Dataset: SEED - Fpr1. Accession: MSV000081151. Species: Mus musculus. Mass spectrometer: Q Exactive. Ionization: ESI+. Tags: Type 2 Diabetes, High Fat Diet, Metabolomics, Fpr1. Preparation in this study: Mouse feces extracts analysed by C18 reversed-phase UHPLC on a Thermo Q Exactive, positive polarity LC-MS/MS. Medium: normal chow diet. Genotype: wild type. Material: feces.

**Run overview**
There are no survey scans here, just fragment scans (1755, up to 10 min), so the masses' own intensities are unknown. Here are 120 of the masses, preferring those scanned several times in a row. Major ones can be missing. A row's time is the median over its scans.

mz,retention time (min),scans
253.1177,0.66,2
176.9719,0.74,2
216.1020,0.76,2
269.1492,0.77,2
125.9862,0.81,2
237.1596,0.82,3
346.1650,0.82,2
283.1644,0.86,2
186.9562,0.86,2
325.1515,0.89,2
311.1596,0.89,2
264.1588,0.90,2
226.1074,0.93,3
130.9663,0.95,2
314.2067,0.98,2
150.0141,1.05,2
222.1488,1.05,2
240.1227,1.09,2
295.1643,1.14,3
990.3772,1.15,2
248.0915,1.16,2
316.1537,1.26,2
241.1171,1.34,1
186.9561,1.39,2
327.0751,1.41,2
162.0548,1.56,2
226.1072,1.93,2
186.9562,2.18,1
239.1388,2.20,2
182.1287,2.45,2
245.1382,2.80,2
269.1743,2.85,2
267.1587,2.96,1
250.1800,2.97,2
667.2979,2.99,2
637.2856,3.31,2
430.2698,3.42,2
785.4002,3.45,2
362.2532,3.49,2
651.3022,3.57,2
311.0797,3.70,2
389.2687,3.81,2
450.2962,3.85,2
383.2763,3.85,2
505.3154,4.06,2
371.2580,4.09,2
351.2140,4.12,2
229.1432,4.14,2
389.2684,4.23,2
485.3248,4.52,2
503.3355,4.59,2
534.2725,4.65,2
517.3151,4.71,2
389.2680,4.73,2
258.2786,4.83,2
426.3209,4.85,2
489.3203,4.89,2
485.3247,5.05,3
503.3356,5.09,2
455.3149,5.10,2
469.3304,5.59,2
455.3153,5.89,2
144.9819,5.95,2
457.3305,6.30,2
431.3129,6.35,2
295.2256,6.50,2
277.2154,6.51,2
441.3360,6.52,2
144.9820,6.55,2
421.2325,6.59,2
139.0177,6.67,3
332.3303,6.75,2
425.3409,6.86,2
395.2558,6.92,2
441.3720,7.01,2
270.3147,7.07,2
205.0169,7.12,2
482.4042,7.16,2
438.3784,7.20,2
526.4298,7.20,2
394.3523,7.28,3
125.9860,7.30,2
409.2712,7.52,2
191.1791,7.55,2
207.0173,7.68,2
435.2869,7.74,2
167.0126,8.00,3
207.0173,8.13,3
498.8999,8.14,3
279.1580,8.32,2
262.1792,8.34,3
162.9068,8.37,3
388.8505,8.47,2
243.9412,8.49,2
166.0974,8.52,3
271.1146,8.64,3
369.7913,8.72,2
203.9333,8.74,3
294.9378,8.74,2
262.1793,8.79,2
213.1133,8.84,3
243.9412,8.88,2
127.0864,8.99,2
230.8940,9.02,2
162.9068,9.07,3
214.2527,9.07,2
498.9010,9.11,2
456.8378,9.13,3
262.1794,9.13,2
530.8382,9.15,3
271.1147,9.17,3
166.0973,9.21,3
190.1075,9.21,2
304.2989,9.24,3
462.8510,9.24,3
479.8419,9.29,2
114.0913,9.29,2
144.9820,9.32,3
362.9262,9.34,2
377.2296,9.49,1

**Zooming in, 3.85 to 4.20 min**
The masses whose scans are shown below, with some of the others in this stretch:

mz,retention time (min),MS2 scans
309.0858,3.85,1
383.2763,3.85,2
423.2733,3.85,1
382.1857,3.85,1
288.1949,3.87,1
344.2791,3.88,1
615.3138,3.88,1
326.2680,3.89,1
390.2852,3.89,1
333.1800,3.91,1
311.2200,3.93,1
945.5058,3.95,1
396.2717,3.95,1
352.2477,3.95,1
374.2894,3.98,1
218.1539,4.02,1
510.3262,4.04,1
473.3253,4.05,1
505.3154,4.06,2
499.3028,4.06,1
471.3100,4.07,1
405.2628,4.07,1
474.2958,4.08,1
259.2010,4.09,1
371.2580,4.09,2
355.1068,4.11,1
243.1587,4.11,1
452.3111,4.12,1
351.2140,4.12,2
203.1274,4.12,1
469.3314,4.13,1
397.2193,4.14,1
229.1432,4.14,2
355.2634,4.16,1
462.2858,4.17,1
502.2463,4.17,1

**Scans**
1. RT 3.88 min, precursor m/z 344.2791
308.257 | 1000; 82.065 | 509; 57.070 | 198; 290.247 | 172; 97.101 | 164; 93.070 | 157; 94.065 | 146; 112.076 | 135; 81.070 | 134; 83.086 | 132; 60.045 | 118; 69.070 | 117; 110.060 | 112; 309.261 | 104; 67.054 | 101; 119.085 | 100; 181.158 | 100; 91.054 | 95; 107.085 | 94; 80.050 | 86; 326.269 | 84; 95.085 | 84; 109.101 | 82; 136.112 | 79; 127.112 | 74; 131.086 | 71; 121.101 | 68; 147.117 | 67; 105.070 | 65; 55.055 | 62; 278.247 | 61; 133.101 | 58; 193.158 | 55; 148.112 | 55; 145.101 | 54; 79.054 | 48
The ion is C19H38NO4+.
Peaks: 55.055 = C4H7+; 57.070 = C4H9+; 60.045 = C2H6NO+; 67.054 = C5H7+; 69.070 = C5H9+; 79.054 = C6H7+; 80.050 = C5H6N+; 81.070 = C6H9+; 82.065 = C5H8N+; 83.086 = C6H11+; 91.054 = C7H7+; 93.070 = C7H9+; 94.065 = C6H8N+; 95.085 = C7H11+; 97.101 = C7H13+; 105.070 = C8H9+; 107.085 = C8H11+; 109.101 = C8H13+; 110.060 = C6H8NO+; 112.076 = C6H10NO+; 119.085 = C9H11+; 121.101 = C9H13+; 127.112 = C8H15O+; 131.086 = C10H11+; 133.101 = C10H13+; 136.112 = C9H14N+; 145.101 = C11H13+; 147.117 = C11H15+; 148.112 = C10H14N+; 181.158 = C12H21O+; 278.247 = C18H32NO+; 290.247 = C19H32NO+ (3 H2O lost); 308.257 = C19H34NO2+ (2 H2O lost); 326.269 = C19H36NO3+ (H2O lost)

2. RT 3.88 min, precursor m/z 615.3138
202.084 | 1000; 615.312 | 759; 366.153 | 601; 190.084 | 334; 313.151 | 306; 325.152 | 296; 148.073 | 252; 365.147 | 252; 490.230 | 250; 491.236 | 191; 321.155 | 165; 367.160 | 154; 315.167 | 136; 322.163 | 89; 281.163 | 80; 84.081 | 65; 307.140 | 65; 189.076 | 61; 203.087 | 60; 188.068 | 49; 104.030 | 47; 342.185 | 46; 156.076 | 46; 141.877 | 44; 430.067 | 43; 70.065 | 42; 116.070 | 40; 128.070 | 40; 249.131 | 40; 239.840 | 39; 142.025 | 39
Ion C33H44N4NaO6+, likely [M+Na]+ of C33H44N4O6; structure open. Likely class: Tetrapyrroles and derivatives.
Peaks: 70.065 = C4H8N+; 84.081 = C5H10N+; 116.070 = C5H10NO2+; 148.073 = C7H11NNaO+; 156.076 = C6H10N3O2+; 188.068 = C9H11NNaO2+; 190.084 = C9H13NNaO2+; 202.084 = C10H13NNaO2+; 281.163 = C16H22N2NaO+; 307.140 = C14H19N4O4+; 322.163 = C15H25NNaO5+; 342.185 = C24H24NO+; 490.230 = C26H33N3NaO5+; 615.312 = precursor
Ranked candidates for C33H44N4O6 [M+Na]+: Urobilinogen, CCC1=C(C)C(Cc2[nH]c(Cc3[nH]c(CC4NC(=O)C(C)=C4CC)c(C)c3CCC(=O)O)c(CCC(=O)O)c2C)NC1=O 0.59; CCC1=C(C)C(Cc2[nH]c(Cc3[nH]c(CC4NC(=O)C(CC)=C4C)c(C)c3CCC(=O)O)c(CCC(=O)O)c2C)NC1=O 0.08; not listed 0.33

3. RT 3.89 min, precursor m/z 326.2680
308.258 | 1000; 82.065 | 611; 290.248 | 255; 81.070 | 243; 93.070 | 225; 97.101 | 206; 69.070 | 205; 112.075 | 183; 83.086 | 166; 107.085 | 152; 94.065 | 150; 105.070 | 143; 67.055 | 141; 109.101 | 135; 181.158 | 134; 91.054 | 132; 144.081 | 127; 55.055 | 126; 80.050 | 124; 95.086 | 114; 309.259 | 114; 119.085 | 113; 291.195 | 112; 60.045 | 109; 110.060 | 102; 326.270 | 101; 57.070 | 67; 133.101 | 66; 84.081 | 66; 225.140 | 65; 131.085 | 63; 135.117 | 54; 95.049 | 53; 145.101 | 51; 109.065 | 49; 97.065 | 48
A weak lead: SPB 19:3;O3, C19H35NO3, [M+H]+.
Peaks: 55.055 = C4H7+; 57.070 = C4H9+; 60.045 = C2H6NO+; 67.055 = C5H7+; 69.070 = C5H9+; 80.050 = C5H6N+; 81.070 = C6H9+; 82.065 = C5H8N+; 83.086 = C6H11+; 84.081 = C5H10N+; 91.054 = C7H7+; 93.070 = C7H9+; 94.065 = C6H8N+; 95.049 = C6H7O+; 95.086 = C7H11+; 97.065 = C6H9O+; 97.101 = C7H13+; 105.070 = C8H9+; 107.085 = C8H11+; 109.065 = C7H9O+; 109.101 = C8H13+; 110.060 = C6H8NO+; 112.075 = C6H10NO+; 119.085 = C9H11+; 131.085 = C10H11+; 133.101 = C10H13+; 135.117 = C10H15+; 144.081 = C10H10N+; 145.101 = C11H13+; 181.158 = C12H21O+; 290.248 = C19H32NO+ (2 H2O lost); 308.258 = C19H34NO2+ (H2O lost); 326.270 = precursor

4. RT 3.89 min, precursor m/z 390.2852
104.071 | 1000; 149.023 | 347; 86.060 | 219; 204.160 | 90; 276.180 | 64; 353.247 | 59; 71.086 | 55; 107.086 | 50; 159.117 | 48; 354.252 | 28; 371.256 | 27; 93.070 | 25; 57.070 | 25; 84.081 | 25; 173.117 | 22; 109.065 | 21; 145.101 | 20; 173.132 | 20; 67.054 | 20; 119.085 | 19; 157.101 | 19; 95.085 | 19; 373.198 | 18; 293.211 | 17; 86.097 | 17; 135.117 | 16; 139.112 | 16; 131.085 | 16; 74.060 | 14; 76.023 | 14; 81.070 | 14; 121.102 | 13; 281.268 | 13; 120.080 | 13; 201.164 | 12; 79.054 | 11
Small ions: 104.071 C4H10NO2+, 86.060 C4H8NO+, 71.086 C5H11+. Formula: undetermined. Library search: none.

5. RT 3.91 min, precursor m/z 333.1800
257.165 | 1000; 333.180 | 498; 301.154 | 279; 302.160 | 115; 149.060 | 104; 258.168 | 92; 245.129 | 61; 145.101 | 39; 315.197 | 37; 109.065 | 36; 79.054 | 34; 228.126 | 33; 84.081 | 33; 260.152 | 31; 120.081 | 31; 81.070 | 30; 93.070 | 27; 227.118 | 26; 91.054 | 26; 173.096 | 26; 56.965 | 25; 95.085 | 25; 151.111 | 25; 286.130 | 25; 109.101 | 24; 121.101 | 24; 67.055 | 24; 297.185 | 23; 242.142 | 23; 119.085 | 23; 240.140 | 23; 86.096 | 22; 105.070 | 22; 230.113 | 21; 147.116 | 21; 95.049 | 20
Ion C18H25N2O4+, likely [M+H]+ of C18H24N2O4; structure open.
Peaks: 149.060 = C9H9O2+; 245.129 = C14H17N2O2+ (C4H8O2 lost); 257.165 = C16H21N2O+ (C2H4O3 lost); 301.154 = C17H21N2O3+ (CH4O lost); 333.180 = precursor

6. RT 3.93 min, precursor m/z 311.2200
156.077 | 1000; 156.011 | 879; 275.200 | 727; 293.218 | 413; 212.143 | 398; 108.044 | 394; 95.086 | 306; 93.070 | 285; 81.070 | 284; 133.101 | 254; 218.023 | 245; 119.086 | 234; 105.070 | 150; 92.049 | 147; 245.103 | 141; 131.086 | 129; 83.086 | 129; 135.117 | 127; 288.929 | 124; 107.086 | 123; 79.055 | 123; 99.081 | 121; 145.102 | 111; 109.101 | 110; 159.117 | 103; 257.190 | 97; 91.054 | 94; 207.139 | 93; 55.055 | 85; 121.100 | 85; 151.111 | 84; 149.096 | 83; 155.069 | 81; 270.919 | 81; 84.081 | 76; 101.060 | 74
The ion is C18H31O4+.

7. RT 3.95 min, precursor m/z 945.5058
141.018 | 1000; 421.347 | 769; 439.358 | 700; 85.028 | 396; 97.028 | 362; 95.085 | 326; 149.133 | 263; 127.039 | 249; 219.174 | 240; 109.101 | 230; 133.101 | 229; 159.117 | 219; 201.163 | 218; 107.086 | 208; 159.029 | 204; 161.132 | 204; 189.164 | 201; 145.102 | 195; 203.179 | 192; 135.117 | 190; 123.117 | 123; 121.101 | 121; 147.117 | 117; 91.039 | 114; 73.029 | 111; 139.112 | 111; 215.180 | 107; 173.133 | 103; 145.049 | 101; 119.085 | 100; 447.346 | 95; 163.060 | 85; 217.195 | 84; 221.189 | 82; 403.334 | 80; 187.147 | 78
Ion C47H77O19+, likely [M+H]+ of C47H76O19; structure open.
Peaks: 73.029 = C3H5O2+; 85.028 = C4H5O2+; 91.039 = C3H7O3+; 95.085 = C7H11+; 97.028 = C5H5O2+; 107.086 = C8H11+; 109.101 = C8H13+; 119.085 = C9H11+; 121.101 = C9H13+; 123.117 = C9H15+; 127.039 = C6H7O3+; 133.101 = C10H13+; 135.117 = C10H15+; 139.112 = C9H15O+; 141.018 = C6H5O4+; 145.049 = C6H9O4+; 145.102 = C11H13+; 147.117 = C11H15+; 149.133 = C11H17+; 159.029 = C6H7O5+; 159.117 = C12H15+; 161.132 = C12H17+; 163.060 = C6H11O5+; 173.133 = C13H17+; 189.164 = C14H21+; 201.163 = C15H21+; 203.179 = C15H23+; 215.180 = C16H23+; 217.195 = C16H25+; 219.174 = C15H23O+; 221.189 = C15H25O+; 421.347 = C30H45O+; 439.358 = C30H47O2+; 447.346 = C28H47O4+
Ranked candidates for C47H76O19 [M+H]+: Kudzusaponin SA2, CC1(C)CC2C3=CCC4C5(C)CCC(OC6OC(C(=O)O)C(O)C(O)C6OC6OC(CO)C(O)C(O)C6O)C(C)(CO)C5CCC4(C)C3(C)CCC2(C)C(OC2OCC(O)C(O)C2O)C1O 0.15; not listed 0.85

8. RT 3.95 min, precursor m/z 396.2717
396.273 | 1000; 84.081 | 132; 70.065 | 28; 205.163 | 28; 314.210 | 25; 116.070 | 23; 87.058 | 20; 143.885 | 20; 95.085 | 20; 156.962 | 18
Best ion formula, uncertain: C20H39NNaO5+.
Peaks: 70.065 = C4H8N+; 84.081 = C5H10N+; 95.085 = C7H11+; 116.070 = C5H10NO2+; 396.273 = precursor

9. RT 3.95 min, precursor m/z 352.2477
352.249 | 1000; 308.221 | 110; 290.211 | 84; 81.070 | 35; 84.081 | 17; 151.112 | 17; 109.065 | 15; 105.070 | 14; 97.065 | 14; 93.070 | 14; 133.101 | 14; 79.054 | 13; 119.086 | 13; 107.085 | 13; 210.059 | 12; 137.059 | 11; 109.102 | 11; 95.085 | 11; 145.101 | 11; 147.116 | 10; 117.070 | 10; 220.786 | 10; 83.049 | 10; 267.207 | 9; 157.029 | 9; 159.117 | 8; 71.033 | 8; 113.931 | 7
The ion is C20H34NO4+.
Peaks: 79.054 = C6H7+; 81.070 = C6H9+; 83.049 = C5H7O+; 84.081 = C5H10N+; 93.070 = C7H9+; 95.085 = C7H11+; 97.065 = C6H9O+; 105.070 = C8H9+; 107.085 = C8H11+; 109.065 = C7H9O+; 109.102 = C8H13+; 117.070 = C9H9+; 119.086 = C9H11+; 133.101 = C10H13+; 137.059 = C8H9O2+; 145.101 = C11H13+; 147.116 = C11H15+; 151.112 = C10H15O+; 159.117 = C12H15+; 290.211 = C18H28NO2+ (C2H6O2 lost); 308.221 = C18H30NO3+ (C2H4O lost); 352.249 = precursor

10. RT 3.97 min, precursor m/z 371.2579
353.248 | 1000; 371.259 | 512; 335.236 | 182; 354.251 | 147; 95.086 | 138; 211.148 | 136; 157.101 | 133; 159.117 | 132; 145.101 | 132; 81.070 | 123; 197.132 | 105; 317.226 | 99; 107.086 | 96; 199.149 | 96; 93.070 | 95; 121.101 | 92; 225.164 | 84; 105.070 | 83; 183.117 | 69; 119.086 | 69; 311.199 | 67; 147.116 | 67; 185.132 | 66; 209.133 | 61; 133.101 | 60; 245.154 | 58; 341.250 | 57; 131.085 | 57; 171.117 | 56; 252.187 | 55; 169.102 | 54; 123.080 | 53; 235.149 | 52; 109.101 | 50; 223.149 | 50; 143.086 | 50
The ion is C24H35O3+. Likely class: Steroids and steroid derivatives.
Peaks: 81.070 = C6H9+; 93.070 = C7H9+; 95.086 = C7H11+; 105.070 = C8H9+; 107.086 = C8H11+; 109.101 = C8H13+; 119.086 = C9H11+; 121.101 = C9H13+; 123.080 = C8H11O+; 131.085 = C10H11+; 133.101 = C10H13+; 143.086 = C11H11+; 145.101 = C11H13+; 147.116 = C11H15+; 157.101 = C12H13+; 159.117 = C12H15+; 169.102 = C13H13+; 171.117 = C13H15+; 183.117 = C14H15+; 185.132 = C14H17+; 197.132 = C15H17+; 199.149 = C15H19+; 209.133 = C16H17+; 211.148 = C16H19+; 223.149 = C17H19+; 225.164 = C17H21+; 245.154 = C16H21O2+; 311.199 = C21H27O2+ (C3H8O lost); 317.226 = C24H29+ (3 H2O lost); 335.236 = C24H31O+ (2 H2O lost); 353.248 = C24H33O2+ (H2O lost); 371.259 = precursor

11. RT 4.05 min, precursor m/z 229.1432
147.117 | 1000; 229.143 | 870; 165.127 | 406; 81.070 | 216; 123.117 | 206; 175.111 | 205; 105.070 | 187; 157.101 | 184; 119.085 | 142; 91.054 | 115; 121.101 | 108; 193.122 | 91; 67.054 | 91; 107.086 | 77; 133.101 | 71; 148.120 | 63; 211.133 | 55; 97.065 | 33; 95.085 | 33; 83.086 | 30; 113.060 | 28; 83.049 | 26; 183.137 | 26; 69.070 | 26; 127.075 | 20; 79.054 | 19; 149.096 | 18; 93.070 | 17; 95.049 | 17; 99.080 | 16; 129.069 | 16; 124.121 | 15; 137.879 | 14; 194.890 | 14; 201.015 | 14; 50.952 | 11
Tentative: FA 12:2;O2 (C12H20O4, [M+H]+). Belongs to fatty acid.
Peaks: 67.054 = C5H7+; 69.070 = C5H9+; 79.054 = C6H7+; 81.070 = C6H9+; 83.049 = C5H7O+; 83.086 = C6H11+; 91.054 = C7H7+; 93.070 = C7H9+; 95.049 = C6H7O+; 95.085 = C7H11+; 97.065 = C6H9O+; 99.080 = C6H11O+; 105.070 = C8H9+; 107.086 = C8H11+; 113.060 = C6H9O2+; 119.085 = C9H11+; 121.101 = C9H13+; 123.117 = C9H15+; 127.075 = C7H11O2+; 129.069 = C10H9+; 133.101 = C10H13+; 147.117 = C11H15+; 157.101 = C12H13+; 165.127 = C11H17O+ (CH2O2 + H2O lost); 175.111 = C12H15O+ (3 H2O lost); 183.137 = C11H19O2+ (CH2O2 lost); 193.122 = C12H17O2+ (2 H2O lost); 229.143 = precursor

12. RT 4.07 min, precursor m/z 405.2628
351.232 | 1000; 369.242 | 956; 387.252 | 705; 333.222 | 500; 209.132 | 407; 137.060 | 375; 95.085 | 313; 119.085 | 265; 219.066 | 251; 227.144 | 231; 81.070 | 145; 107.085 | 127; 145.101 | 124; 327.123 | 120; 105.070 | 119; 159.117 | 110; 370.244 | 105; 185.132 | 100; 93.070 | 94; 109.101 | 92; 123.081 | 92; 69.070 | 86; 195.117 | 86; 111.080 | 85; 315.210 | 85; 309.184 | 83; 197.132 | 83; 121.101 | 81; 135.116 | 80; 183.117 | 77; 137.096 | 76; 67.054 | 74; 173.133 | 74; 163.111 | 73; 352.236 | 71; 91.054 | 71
The ion is C24H37O5+. Likely class: Steroids and steroid derivatives.
Peaks: 67.054 = C5H7+; 69.070 = C5H9+; 81.070 = C6H9+; 91.054 = C7H7+; 93.070 = C7H9+; 95.085 = C7H11+; 105.070 = C8H9+; 107.085 = C8H11+; 109.101 = C8H13+; 111.080 = C7H11O+; 119.085 = C9H11+; 121.101 = C9H13+; 123.081 = C8H11O+; 135.116 = C10H15+; 137.060 = C8H9O2+; 137.096 = C9H13O+; 145.101 = C11H13+; 159.117 = C12H15+; 173.133 = C13H17+; 183.117 = C14H15+; 185.132 = C14H17+; 195.117 = C15H15+; 197.132 = C15H17+; 209.132 = C16H17+; 219.066 = C12H11O4+; 227.144 = C16H19O+; 309.184 = C21H25O2+; 315.210 = C24H27+; 333.222 = C24H29O+; 351.232 = C24H31O2+ (3 H2O lost); 369.242 = C24H33O3+ (2 H2O lost); 387.252 = C24H35O4+ (H2O lost)

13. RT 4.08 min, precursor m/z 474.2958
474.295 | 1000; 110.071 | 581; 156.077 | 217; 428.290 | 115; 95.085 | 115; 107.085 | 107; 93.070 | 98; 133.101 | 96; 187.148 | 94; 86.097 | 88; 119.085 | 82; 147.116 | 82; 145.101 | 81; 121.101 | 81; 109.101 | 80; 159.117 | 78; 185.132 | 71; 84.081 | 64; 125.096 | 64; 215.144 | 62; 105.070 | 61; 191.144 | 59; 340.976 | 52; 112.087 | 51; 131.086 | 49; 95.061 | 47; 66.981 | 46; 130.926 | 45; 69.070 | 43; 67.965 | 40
The ion is C26H40N3O5+.
Peaks: 69.070 = C5H9+; 84.081 = C5H10N+; 86.097 = C5H12N+; 93.070 = C7H9+; 95.061 = C5H7N2+; 95.085 = C7H11+; 105.070 = C8H9+; 107.085 = C8H11+; 109.101 = C8H13+; 110.071 = C5H8N3+; 112.087 = C5H10N3+; 119.085 = C9H11+; 121.101 = C9H13+; 125.096 = C8H13O+; 131.086 = C10H11+; 133.101 = C10H13+; 145.101 = C11H13+; 156.077 = C6H10N3O2+; 159.117 = C12H15+; 185.132 = C14H17+; 187.148 = C14H19+; 191.144 = C13H19O+; 215.144 = C15H19O+; 428.290 = C25H38N3O3+ (CH2O2 lost); 474.295 = precursor

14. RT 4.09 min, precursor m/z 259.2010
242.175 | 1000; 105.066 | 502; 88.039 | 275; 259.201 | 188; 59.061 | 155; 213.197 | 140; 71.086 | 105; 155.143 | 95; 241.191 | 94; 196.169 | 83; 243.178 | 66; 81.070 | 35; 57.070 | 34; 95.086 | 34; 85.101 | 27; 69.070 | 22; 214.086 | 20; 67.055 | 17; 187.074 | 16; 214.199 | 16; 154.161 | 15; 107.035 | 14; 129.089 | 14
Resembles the [M+H]+ spectrum of Asn-C10:0 (CCCCCCCCCC(=O)NC(CC(N)=O)C(=O)O, m/z 287.1965); the precursor differs by -CO. (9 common, 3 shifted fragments) That gives C13H26N2O3 ([M+H]+). The scaffold is a hypothesis.
Peaks: 57.070 = C4H9+; 59.061 = C2H7N2+; 67.055 = C5H7+; 69.070 = C5H9+; 71.086 = C5H11+; 81.070 = C6H9+; 85.101 = C6H13+; 88.039 = C3H6NO2+; 95.086 = C7H11+; 105.066 = C3H9N2O2+; 155.143 = C10H19O+; 242.175 = C13H24NO3+ (NH3 lost); 259.201 = precursor

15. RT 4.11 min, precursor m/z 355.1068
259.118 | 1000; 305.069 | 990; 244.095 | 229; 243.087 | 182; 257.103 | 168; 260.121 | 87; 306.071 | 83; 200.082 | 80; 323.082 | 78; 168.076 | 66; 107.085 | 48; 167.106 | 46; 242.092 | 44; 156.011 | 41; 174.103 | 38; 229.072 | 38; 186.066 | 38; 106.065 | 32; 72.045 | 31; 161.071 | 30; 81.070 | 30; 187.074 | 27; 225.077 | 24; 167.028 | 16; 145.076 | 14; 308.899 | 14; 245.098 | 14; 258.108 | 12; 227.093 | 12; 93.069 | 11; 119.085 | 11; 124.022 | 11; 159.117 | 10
Ion C14H19N4O5S+, likely [M+H]+ of C14H18N4O5S; structure open.
Peaks: 107.085 = C8H11+; 156.011 = C6H6NO2S+; 167.106 = C10H15O2+; 168.076 = C7H10N3O2+; 200.082 = C11H10N3O+; 242.092 = C13H12N3O2+; 243.087 = C12H11N4O2+; 244.095 = C12H12N4O2+•; 257.103 = C13H13N4O2+; 259.118 = C13H15N4O2+ (CH4O3S lost); 305.069 = C13H13N4O3S+; 323.082 = C13H15N4O4S+ (CH4O lost)

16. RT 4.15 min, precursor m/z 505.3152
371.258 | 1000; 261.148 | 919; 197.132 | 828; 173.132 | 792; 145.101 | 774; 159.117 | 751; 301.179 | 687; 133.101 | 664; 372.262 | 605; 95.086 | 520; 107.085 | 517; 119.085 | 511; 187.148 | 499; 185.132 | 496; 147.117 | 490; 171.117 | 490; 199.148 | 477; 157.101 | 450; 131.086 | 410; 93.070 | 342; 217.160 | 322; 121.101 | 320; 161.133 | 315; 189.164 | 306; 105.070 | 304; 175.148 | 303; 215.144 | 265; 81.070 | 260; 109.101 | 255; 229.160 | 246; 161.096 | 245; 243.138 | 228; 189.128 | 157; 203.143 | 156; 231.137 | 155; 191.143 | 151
Ion C29H45O7+, likely [M+H]+ of C29H44O7; structure open.
Peaks: 81.070 = C6H9+; 93.070 = C7H9+; 95.086 = C7H11+; 105.070 = C8H9+; 107.085 = C8H11+; 109.101 = C8H13+; 119.085 = C9H11+; 121.101 = C9H13+; 131.086 = C10H11+; 133.101 = C10H13+; 145.101 = C11H13+; 147.117 = C11H15+; 157.101 = C12H13+; 159.117 = C12H15+; 161.096 = C11H13O+; 161.133 = C12H17+; 171.117 = C13H15+; 173.132 = C13H17+; 175.148 = C13H19+; 185.132 = C14H17+; 187.148 = C14H19+; 189.128 = C13H17O+; 189.164 = C14H21+; 191.143 = C13H19O+; 197.132 = C15H17+; 199.148 = C15H19+; 203.143 = C14H19O+; 217.160 = C15H21O+; 231.137 = C15H19O2+; 243.138 = C16H19O2+; 261.148 = C16H21O3+; 301.179 = C19H25O3+; 371.258 = C24H35O3+
Ranked candidates for C29H44O7 [M+H]+: COC(=O)CCC(C)C1CCC2C3C(OC(C)=O)CC4CC(OC(C)=O)CCC4(C)C3CC(=O)C12C 0.05; COC(=O)CCC(C)C1CCC2C3C(OC(C)=O)CC4C(OC(C)=O)C(=O)CCC4(C)C3CCC12C 0.04; COC(=O)CCC(C)C1CCC2C3CCC4CC(OC(C)=O)CCC4(C)C3C(=O)C(OC(C)=O)C12C 0.04; not listed 0.87

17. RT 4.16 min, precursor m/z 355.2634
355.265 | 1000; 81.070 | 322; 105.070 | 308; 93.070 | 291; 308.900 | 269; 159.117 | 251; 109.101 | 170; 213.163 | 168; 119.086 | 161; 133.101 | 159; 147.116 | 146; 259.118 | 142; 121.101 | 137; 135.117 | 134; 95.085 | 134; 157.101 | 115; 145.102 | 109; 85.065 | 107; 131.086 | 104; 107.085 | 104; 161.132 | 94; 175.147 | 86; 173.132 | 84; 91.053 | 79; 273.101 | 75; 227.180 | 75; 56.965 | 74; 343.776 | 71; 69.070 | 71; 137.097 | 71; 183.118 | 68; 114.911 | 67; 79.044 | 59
The ion is C24H35O2+. Likely class: Steroids and steroid derivatives.
Peaks: 69.070 = C5H9+; 81.070 = C6H9+; 85.065 = C5H9O+; 91.053 = C7H7+; 93.070 = C7H9+; 95.085 = C7H11+; 105.070 = C8H9+; 107.085 = C8H11+; 109.101 = C8H13+; 119.086 = C9H11+; 121.101 = C9H13+; 131.086 = C10H11+; 133.101 = C10H13+; 135.117 = C10H15+; 145.102 = C11H13+; 147.116 = C11H15+; 157.101 = C12H13+; 159.117 = C12H15+; 161.132 = C12H17+; 173.132 = C13H17+; 175.147 = C13H19+; 213.163 = C16H21+; 227.180 = C17H23+; 355.265 = precursor

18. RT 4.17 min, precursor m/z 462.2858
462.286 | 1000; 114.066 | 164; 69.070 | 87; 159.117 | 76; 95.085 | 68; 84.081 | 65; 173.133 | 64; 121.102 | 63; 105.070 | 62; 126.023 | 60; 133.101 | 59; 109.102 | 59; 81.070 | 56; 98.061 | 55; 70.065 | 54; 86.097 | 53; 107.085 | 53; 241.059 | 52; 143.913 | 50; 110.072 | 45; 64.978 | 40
Small ions: 159.117 C12H15+, 133.101 C10H13+, 114.066 C4H8N3O+, 109.102 C8H13+, 107.085 C8H11+, 105.070 C8H9+, 98.061 C5H8NO+, 95.085 C7H11+, 86.097 C5H12N+, 84.081 C5H10N+, 81.070 C6H9+, 70.065 C4H8N+, 69.070 C5H9+. Formula: undetermined. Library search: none.

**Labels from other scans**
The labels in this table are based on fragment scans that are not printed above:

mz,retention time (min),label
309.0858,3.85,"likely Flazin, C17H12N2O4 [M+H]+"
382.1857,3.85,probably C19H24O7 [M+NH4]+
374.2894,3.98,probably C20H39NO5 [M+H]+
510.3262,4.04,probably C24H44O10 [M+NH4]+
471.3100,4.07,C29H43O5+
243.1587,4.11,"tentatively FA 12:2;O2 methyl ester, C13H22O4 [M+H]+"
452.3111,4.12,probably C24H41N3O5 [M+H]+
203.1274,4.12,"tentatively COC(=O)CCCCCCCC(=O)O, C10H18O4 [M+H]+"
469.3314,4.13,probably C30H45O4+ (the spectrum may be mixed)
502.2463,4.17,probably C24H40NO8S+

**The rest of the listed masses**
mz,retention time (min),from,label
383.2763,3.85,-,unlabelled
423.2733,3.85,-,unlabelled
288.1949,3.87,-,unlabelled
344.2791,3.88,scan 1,C19H38NO4+
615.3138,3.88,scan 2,probably C33H44N4O6 [M+Na]+
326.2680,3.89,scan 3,"tentatively SPB 19:3;O3, C19H35NO3 [M+H]+"
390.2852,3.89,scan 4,unlabelled
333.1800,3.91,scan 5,probably C18H24N2O4 [M+H]+
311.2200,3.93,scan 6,probably C18H31O4+
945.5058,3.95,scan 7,probably C47H76O19 [M+H]+
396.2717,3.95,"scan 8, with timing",probably [M+Na]+ of the molecule that gives 374.2894 (C20H39NO5)
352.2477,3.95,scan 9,C20H34NO4+
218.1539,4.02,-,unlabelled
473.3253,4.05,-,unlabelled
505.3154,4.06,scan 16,probably C29H44O7 [M+H]+
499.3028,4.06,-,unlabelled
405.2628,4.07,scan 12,C24H37O5+
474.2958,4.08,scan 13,C26H40N3O5+
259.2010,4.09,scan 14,probably C13H26N2O3 [M+H]+
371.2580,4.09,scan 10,C24H35O3+
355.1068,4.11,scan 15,probably C14H18N4O5S [M+H]+
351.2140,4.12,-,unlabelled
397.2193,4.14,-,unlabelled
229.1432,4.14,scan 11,"tentatively FA 12:2;O2 or an isomer, C12H20O4 [M+H]+"
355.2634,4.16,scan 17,C24H35O2+
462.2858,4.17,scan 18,unlabelled

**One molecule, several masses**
- At 3.98 min, 2 masses probably come from one molecule, C20H39NO5: 374.2894 [M+H]+ and 396.2717 [M+Na]+.